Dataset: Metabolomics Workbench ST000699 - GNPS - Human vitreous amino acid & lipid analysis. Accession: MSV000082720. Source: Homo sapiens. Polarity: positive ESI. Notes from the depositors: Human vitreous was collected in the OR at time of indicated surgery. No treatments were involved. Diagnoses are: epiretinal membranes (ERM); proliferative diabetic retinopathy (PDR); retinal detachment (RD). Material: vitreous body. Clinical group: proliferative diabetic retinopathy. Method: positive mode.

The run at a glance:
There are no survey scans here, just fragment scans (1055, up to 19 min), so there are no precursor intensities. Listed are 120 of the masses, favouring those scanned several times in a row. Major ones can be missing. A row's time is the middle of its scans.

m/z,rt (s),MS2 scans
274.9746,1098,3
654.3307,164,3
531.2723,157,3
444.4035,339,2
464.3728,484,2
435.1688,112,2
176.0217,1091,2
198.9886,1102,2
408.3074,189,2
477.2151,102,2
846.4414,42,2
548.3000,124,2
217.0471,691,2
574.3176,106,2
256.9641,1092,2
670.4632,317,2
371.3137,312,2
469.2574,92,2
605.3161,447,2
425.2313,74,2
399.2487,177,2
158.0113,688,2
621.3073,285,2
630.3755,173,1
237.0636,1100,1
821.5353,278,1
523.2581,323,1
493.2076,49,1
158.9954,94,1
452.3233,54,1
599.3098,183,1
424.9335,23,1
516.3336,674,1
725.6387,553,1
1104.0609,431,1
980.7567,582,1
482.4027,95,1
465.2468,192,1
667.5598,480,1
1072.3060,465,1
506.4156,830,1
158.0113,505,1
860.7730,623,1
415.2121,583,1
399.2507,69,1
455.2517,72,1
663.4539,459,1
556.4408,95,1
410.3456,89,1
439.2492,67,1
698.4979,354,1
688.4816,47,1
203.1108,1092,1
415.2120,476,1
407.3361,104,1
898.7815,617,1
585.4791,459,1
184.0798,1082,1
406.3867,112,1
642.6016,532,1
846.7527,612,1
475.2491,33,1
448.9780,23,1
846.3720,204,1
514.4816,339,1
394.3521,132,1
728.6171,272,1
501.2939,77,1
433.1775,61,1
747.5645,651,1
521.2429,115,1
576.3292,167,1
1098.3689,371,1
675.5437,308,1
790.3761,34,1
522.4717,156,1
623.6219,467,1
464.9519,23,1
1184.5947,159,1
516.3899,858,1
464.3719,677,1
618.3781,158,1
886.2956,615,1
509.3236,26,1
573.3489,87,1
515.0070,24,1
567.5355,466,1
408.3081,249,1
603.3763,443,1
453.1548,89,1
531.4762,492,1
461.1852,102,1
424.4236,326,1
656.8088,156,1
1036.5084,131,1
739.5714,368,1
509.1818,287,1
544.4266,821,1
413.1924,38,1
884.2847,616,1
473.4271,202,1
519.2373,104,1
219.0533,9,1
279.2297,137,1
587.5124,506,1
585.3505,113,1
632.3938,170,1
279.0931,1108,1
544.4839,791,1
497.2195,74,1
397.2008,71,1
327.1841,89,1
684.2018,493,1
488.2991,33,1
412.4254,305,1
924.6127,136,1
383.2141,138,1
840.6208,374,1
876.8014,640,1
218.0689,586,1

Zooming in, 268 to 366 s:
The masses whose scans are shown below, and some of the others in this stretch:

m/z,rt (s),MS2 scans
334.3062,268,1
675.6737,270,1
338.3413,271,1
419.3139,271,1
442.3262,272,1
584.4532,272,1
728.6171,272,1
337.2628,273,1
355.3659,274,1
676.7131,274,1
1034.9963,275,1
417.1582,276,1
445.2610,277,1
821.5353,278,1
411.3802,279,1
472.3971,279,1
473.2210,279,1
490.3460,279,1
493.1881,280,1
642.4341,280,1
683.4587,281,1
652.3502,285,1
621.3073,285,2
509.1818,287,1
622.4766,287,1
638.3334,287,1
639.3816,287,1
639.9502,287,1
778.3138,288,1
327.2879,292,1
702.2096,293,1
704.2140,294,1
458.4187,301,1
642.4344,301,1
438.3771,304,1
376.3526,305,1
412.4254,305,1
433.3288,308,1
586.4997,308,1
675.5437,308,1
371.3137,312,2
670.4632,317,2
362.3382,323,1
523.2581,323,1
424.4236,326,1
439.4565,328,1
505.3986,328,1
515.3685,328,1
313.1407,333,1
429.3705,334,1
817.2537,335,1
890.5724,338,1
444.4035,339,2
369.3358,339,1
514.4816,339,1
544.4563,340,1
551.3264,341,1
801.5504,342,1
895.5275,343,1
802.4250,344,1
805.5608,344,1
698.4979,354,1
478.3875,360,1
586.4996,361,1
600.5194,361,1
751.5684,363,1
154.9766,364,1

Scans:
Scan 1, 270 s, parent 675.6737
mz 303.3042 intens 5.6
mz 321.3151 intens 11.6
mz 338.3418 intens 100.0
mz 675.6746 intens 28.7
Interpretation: The ion is C44H87N2O2+. Estimated probability 0.98. Likely class: Fatty Acyls.
Assigned peaks:
303.3042: C22H39+
321.3151: C22H41O+
338.3418: C22H44NO+
675.6746: C44H87N2O2+ (precursor)

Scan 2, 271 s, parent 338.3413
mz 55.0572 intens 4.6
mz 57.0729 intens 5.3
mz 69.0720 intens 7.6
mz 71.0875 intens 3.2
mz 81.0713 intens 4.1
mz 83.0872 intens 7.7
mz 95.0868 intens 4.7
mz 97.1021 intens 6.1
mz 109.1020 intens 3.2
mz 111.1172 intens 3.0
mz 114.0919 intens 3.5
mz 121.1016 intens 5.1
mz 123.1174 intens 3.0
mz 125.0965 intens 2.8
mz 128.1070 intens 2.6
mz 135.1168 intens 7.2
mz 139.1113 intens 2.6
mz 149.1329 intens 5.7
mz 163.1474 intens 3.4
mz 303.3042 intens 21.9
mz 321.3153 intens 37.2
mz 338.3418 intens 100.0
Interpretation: The ion is C22H44NO+. Estimated probability 1.00. Likely class: Fatty Acyls.
Assigned peaks:
97.1021: C7H13+
109.1020: C8H13+
111.1172: C8H15+
114.0919: C6H12NO+
121.1016: C9H13+
123.1174: C9H15+
125.0965: C8H13O+
128.1070: C7H14NO+
135.1168: C10H15+
139.1113: C9H15O+
149.1329: C11H17+
163.1474: C12H19+
303.3042: C22H39+
321.3153: C22H41O+
338.3418: C22H44NO+ (precursor)

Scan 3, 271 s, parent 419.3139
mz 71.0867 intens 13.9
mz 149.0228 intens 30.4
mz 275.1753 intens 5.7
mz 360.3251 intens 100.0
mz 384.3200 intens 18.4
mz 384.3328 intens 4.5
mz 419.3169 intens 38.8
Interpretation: Best ion formula, uncertain: C26H43O4+. This scan alone may not settle the call. Some main peaks are unassigned, so the spectrum may be mixed.

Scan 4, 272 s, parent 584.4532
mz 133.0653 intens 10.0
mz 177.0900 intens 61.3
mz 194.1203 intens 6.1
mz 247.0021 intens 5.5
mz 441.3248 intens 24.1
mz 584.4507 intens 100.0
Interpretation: C33H62NO7+; most likely C33H58O7 as [M+NH4]+. No structure assigned. Estimated probability 0.76.
Possible structures for C33H58O7 [M+NH4]+ (probability):
0.07 CCCCCCCCCCCCCCOCCOCCOCCOCCOCCOC(=O)c1ccc(CC)cc1 (in silico)
0.03 CCCCCCCCCCCCCCOCCOCCOCCOCCOCCOC(=O)c1cc(C)cc(C)c1 (in silico)
0.90 not listed
Assigned peaks:
133.0653: C9H9O+
177.0900: C11H13O2+
584.4507: C33H62NO7+ (precursor)

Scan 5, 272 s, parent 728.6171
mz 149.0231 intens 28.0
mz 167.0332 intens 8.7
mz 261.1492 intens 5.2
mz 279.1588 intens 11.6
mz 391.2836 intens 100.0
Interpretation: Candidate ion formulas, none certain: C46H82NO5+, score 0.64. If right, neutral C46H78O5, [M+NH4]+. Assuming C46H82NO5+: assigned product ions: 391.2836 C24H39O4+, 279.1588 C16H23O4+, 261.1492 C16H21O3+, 167.0332 C8H7O4+, 149.0231 C8H5O3+.

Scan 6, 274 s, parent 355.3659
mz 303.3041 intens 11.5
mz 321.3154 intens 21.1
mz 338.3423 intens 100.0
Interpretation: Best ion formula, uncertain: C22H47N2O+. Estimated probability 0.81.
Assigned peaks:
338.3423: C22H44NO+

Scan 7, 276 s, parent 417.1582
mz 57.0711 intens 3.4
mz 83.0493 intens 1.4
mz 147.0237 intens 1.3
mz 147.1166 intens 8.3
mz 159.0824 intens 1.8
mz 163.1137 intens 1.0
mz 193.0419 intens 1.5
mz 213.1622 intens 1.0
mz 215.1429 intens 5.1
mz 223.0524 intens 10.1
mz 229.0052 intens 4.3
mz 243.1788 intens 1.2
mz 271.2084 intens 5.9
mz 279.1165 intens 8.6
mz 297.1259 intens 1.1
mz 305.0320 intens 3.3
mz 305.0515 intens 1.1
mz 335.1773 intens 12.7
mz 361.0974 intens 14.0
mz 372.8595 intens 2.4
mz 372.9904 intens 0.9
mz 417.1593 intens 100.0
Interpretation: [M+H]+ of C19H30O6P2; best candidate, uncertain: CC(C)(C)c1ccc(OP2OCC3(COP(O)OC3)CO2)c(C(C)(C)C)c1. Estimated probability 0.57. Likely class: Benzene and substituted derivatives.
Possible structures for C19H30O6P2 [M+H]+ (probability):
0.57 CC(C)(C)c1ccc(OP2OCC3(COP(O)OC3)CO2)c(C(C)(C)C)c1
0.43 not listed
Assigned peaks:
83.0493: C5H7O+
147.1166: C11H15+
215.1429: C15H19O+
223.0524: C11H12O3P+
279.1165: C15H20O3P+
305.0320: C11H15O6P2+
335.1773: C19H28O3P+
361.0974: C15H23O6P2+
417.1593: C19H31O6P2+ (precursor)

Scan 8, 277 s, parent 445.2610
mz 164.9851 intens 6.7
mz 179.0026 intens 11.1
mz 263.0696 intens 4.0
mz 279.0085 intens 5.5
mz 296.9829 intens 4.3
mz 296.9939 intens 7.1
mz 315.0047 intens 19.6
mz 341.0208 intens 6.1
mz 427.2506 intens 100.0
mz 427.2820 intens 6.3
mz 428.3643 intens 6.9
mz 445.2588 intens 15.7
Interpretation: Precursor loses H2O to 427.2506. Candidate ion formulas, none certain: C26H38ClN2O2+, score 0.11.

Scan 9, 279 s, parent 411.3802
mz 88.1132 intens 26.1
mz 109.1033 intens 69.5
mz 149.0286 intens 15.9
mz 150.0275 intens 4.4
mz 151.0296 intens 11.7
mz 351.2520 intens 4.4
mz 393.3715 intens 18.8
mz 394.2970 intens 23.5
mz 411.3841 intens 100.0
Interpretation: Best ion formula, uncertain: C26H51O3+. This scan alone may not settle the call.

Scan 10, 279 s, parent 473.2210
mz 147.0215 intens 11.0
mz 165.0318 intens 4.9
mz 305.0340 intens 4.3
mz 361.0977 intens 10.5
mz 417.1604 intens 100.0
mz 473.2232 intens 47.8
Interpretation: Precursor loses C4H8 to 417.1604. Candidate ion formulas, none certain: C24H33N4O4S+, score 0.09.

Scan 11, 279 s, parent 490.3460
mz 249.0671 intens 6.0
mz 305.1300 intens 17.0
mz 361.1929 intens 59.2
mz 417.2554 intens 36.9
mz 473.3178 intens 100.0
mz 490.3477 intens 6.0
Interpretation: Best ion formula, uncertain: C29H49NO3P+. Estimated probability 0.78. Likely class: Benzene and substituted derivatives.
Assigned peaks:
249.0671: C13H14O3P+
305.1300: C17H22O3P+
361.1929: C21H30O3P+
417.2554: C25H38O3P+
473.3178: C29H46O3P+
490.3477: C29H49NO3P+ (precursor)

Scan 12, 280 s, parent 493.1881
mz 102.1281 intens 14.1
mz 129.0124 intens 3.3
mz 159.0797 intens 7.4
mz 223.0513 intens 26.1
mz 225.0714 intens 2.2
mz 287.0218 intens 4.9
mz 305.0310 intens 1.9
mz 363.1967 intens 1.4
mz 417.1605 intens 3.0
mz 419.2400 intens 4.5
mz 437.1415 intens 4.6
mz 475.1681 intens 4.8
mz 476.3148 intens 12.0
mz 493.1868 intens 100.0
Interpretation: Best ion formula, uncertain: C25H35O6P2+. This scan alone may not settle the call.

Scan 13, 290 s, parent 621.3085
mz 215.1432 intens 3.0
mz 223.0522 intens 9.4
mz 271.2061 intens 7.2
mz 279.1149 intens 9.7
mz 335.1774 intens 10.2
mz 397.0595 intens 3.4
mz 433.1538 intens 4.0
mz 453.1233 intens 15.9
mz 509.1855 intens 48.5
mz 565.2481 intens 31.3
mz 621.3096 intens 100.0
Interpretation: C33H51O7P2+; most likely C33H50O7P2 as [M+H]+. No structure assigned. Estimated probability 0.95. Likely class: Benzene and substituted derivatives.
Assigned peaks:
215.1432: C15H19O+
223.0522: C11H12O3P+
271.2061: C19H27O+
279.1149: C15H20O3P+
397.0595: C17H19O7P2+
433.1538: C19H31O7P2+
453.1233: C21H27O7P2+
509.1855: C25H35O7P2+
565.2481: C29H43O7P2+
621.3096: C33H51O7P2+ (precursor)

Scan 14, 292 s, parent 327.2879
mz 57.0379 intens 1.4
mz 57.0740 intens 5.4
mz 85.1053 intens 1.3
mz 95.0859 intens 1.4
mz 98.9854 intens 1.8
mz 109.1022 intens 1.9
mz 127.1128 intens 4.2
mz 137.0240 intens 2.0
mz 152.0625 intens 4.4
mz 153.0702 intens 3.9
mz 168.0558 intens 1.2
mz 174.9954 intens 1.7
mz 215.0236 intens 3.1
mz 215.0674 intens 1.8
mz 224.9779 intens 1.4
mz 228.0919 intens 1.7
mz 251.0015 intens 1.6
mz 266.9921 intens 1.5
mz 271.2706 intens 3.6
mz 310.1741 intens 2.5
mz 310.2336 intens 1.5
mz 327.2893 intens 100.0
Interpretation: By mass alone: 127.1128 C8H15O+, 109.1022 C8H13+, 95.0859 C7H11+.

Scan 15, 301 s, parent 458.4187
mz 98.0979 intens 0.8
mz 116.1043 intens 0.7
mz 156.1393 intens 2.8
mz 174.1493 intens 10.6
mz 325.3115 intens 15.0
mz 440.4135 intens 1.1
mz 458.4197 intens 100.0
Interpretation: The ion is C27H56NO4+. Estimated probability 0.93. Likely class: Fatty Acyls. This scan alone may not settle the call.
Assigned peaks:
156.1393: C9H18NO+
174.1493: C9H20NO2+
325.3115: C21H41O2+
458.4197: C27H56NO4+ (precursor)

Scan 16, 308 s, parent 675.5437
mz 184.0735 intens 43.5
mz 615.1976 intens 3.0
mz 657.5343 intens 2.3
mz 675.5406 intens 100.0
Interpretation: sphingomyelin; SM 32:1;O2; C37H75N2O6P; [M+H]+. Sum composition; the individual chains are not resolved.
Assigned peaks:
184.0735: C5H15NO4P+
657.5343: C37H74N2O5P+
675.5406: C37H76N2O6P+ (precursor)

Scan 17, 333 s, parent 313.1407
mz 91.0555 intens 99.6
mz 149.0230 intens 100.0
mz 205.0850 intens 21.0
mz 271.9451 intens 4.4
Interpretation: Likely Benzyl butyl phthalate, CCCCOC(=O)c1ccccc1C(=O)OCc1ccccc1 or a close isomer (C19H20O4, [M+H]+). Estimated probability 0.81. Likely class: Benzene and substituted derivatives.
Possible structures for C19H20O4 [M+H]+ (probability):
0.45 Benzyl butyl phthalate, CCCCOC(=O)c1ccccc1C(=O)OCc1ccccc1
0.55 not listed
Assigned peaks:
149.0230: C8H5O3+
205.0850: C12H13O3+

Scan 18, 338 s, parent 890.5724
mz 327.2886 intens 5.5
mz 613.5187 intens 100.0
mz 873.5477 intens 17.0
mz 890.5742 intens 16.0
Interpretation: C46H85NO13P+; most likely C46H81O13P as [M+NH4]+. No structure assigned. Estimated probability 0.99.
Assigned peaks:
327.2886: C20H39O3+
613.5187: C40H69O4+
873.5477: C46H82O13P+
890.5742: C46H85NO13P+ (precursor)

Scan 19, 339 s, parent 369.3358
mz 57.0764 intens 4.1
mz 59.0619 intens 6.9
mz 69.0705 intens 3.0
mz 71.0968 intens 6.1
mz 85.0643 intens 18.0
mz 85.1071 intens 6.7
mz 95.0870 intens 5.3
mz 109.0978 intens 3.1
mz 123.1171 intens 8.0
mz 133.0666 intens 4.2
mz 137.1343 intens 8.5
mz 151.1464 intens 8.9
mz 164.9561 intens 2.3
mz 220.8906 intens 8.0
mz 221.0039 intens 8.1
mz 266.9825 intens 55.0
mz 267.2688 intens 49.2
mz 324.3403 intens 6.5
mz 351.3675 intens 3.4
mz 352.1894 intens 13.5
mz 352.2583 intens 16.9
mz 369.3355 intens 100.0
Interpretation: Best ion formula, uncertain: C23H45O3+.

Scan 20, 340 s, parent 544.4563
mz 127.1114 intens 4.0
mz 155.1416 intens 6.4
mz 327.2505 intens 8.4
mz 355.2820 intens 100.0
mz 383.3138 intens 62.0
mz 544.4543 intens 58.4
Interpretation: Best ion formula, uncertain: C31H62NO6+. The call may need more than this one scan.

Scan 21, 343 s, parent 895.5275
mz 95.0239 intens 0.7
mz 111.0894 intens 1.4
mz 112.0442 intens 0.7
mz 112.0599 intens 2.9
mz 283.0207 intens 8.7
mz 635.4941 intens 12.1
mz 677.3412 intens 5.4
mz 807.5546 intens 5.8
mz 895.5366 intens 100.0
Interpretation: C46H81NaO13P+; most likely C46H81O13P as [M+Na]+. No structure assigned. Estimated probability 0.80.
Assigned peaks:
677.3412: C34H55NaO10P+
895.5366: C46H81NaO13P+ (precursor)

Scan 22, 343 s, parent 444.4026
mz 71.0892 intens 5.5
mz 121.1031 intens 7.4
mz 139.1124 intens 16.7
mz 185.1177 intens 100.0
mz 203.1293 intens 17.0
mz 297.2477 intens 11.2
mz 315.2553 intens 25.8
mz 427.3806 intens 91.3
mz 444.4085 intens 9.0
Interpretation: C26H54NO4+; most likely C26H50O4 as [M+NH4]+. No structure assigned. Estimated probability 1.00. Likely class: Fatty Acyls.
Assigned peaks:
139.1124: C9H15O+
185.1177: C10H17O3+
203.1293: C10H19O4+
315.2553: C18H35O4+
427.3806: C26H51O4+
444.4085: C26H54NO4+ (precursor)

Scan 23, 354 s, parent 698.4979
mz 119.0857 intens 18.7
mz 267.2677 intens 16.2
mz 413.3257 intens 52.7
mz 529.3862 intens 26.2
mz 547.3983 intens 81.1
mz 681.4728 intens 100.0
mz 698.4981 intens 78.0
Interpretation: Best ion formula, uncertain: C42H68NO7+. Estimated probability 0.64.
Possible structures for C42H64O7 [M+NH4]+ (probability):
0.23 CCCCCCCCCCCCCCCCCC(=O)OCC(O)C1OC(c2ccc(C)c(C)c2)OC2COC(c3ccc(C)c(C)c3)OC21
0.77 not listed
Assigned peaks:
119.0857: C9H11+
267.2677: C18H35O+
413.3257: C24H45O5+
529.3862: C33H53O5+
547.3983: C33H55O6+
681.4728: C42H65O7+
698.4981: C42H68NO7+ (precursor)

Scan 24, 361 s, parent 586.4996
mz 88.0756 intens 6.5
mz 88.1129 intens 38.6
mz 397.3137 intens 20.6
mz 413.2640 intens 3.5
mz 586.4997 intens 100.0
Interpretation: Best ion formula, uncertain: C34H68NO6+. Estimated probability 0.87. Likely class: Glycerolipids. This scan alone may not settle the call.

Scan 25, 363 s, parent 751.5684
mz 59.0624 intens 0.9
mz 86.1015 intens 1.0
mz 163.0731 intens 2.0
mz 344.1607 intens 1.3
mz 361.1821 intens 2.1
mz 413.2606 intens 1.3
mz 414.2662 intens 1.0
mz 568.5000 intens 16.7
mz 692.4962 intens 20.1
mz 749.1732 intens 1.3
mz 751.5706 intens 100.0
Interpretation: Likely the lipid SM 36:2;O2 (C41H81N2O6P, [M+Na]+). This scan alone may not settle the call. Estimated probability 0.73.
Assigned peaks:
163.0731: C8H12NaO2+
692.4962: C38H72NNaO6P+
751.5706: C41H81N2NaO6P+ (precursor)

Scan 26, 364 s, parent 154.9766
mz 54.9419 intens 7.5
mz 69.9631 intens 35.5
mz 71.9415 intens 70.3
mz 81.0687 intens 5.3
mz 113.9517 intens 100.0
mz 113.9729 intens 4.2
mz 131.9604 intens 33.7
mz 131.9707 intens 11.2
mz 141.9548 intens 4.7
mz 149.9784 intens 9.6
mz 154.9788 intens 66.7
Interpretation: Reads as inorganic or metal-containing ion. Estimated probability 0.80.

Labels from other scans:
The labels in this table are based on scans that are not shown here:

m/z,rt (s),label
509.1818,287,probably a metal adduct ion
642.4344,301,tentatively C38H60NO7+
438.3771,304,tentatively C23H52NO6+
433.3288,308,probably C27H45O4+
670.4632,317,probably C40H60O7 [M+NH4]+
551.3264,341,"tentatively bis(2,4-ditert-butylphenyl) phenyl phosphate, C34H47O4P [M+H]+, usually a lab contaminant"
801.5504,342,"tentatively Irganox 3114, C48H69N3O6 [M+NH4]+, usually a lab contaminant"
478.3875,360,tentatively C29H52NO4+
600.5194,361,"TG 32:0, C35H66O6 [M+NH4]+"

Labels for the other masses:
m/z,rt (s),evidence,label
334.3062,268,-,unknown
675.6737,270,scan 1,C44H87N2O2+
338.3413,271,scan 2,C22H44NO+
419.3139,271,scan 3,tentatively C26H43O4+ (the spectrum may be mixed)
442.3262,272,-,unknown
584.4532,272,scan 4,probably C33H58O7 [M+NH4]+
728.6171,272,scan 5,unknown
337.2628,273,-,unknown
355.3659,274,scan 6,tentatively C22H47N2O+
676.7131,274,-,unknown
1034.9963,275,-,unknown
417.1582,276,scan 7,"tentatively CC(C)(C)c1ccc(OP2OCC3(COP(O)OC3)CO2)c(C(C)(C)C)c1, C19H30O6P2 [M+H]+, usually a lab contaminant"
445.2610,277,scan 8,unknown
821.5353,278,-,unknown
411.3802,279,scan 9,tentatively C26H51O3+
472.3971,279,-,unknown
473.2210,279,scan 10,unknown
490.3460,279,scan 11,tentatively C29H49NO3P+
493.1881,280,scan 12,tentatively C25H35O6P2+
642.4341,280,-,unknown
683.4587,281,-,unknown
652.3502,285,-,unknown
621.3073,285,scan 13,probably C33H50O7P2 [M+H]+
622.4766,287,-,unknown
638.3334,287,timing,probably [M+NH4]+ of the molecule that gives 621.3073 (C33H50O7P2)
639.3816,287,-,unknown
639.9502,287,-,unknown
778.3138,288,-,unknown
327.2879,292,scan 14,unknown
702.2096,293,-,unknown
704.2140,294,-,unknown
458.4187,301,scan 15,probably C27H56NO4+
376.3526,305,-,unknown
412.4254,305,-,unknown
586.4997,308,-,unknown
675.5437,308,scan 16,"SM 32:1;O2, C37H75N2O6P [M+H]+"
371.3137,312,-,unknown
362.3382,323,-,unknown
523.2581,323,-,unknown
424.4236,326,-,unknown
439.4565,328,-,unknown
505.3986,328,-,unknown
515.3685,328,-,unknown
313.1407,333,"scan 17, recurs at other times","likely Benzyl butyl phthalate or an isomer, C19H20O4 [M+H]+, usually a lab contaminant (perhaps background, or a peak's tail)"
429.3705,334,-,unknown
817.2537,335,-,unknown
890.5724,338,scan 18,probably C46H81O13P [M+NH4]+
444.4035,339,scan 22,probably C26H50O4 [M+NH4]+
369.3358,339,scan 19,tentatively C23H45O3+
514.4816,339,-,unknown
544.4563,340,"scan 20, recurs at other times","tentatively C31H62NO6+ (perhaps background, or a peak's tail)"
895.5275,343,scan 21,probably C46H81O13P [M+Na]+
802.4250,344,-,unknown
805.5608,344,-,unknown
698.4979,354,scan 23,tentatively C42H68NO7+
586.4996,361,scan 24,tentatively C34H68NO6+
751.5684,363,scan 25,"likely SM 36:2;O2, C41H81N2O6P [M+Na]+"
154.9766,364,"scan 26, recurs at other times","probably an inorganic or metal-containing ion (perhaps background, or a peak's tail)"

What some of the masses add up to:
- At 285 s, 2 masses probably come from one molecule, C33H50O7P2: 621.3073 [M+H]+ and 638.3334 [M+NH4]+.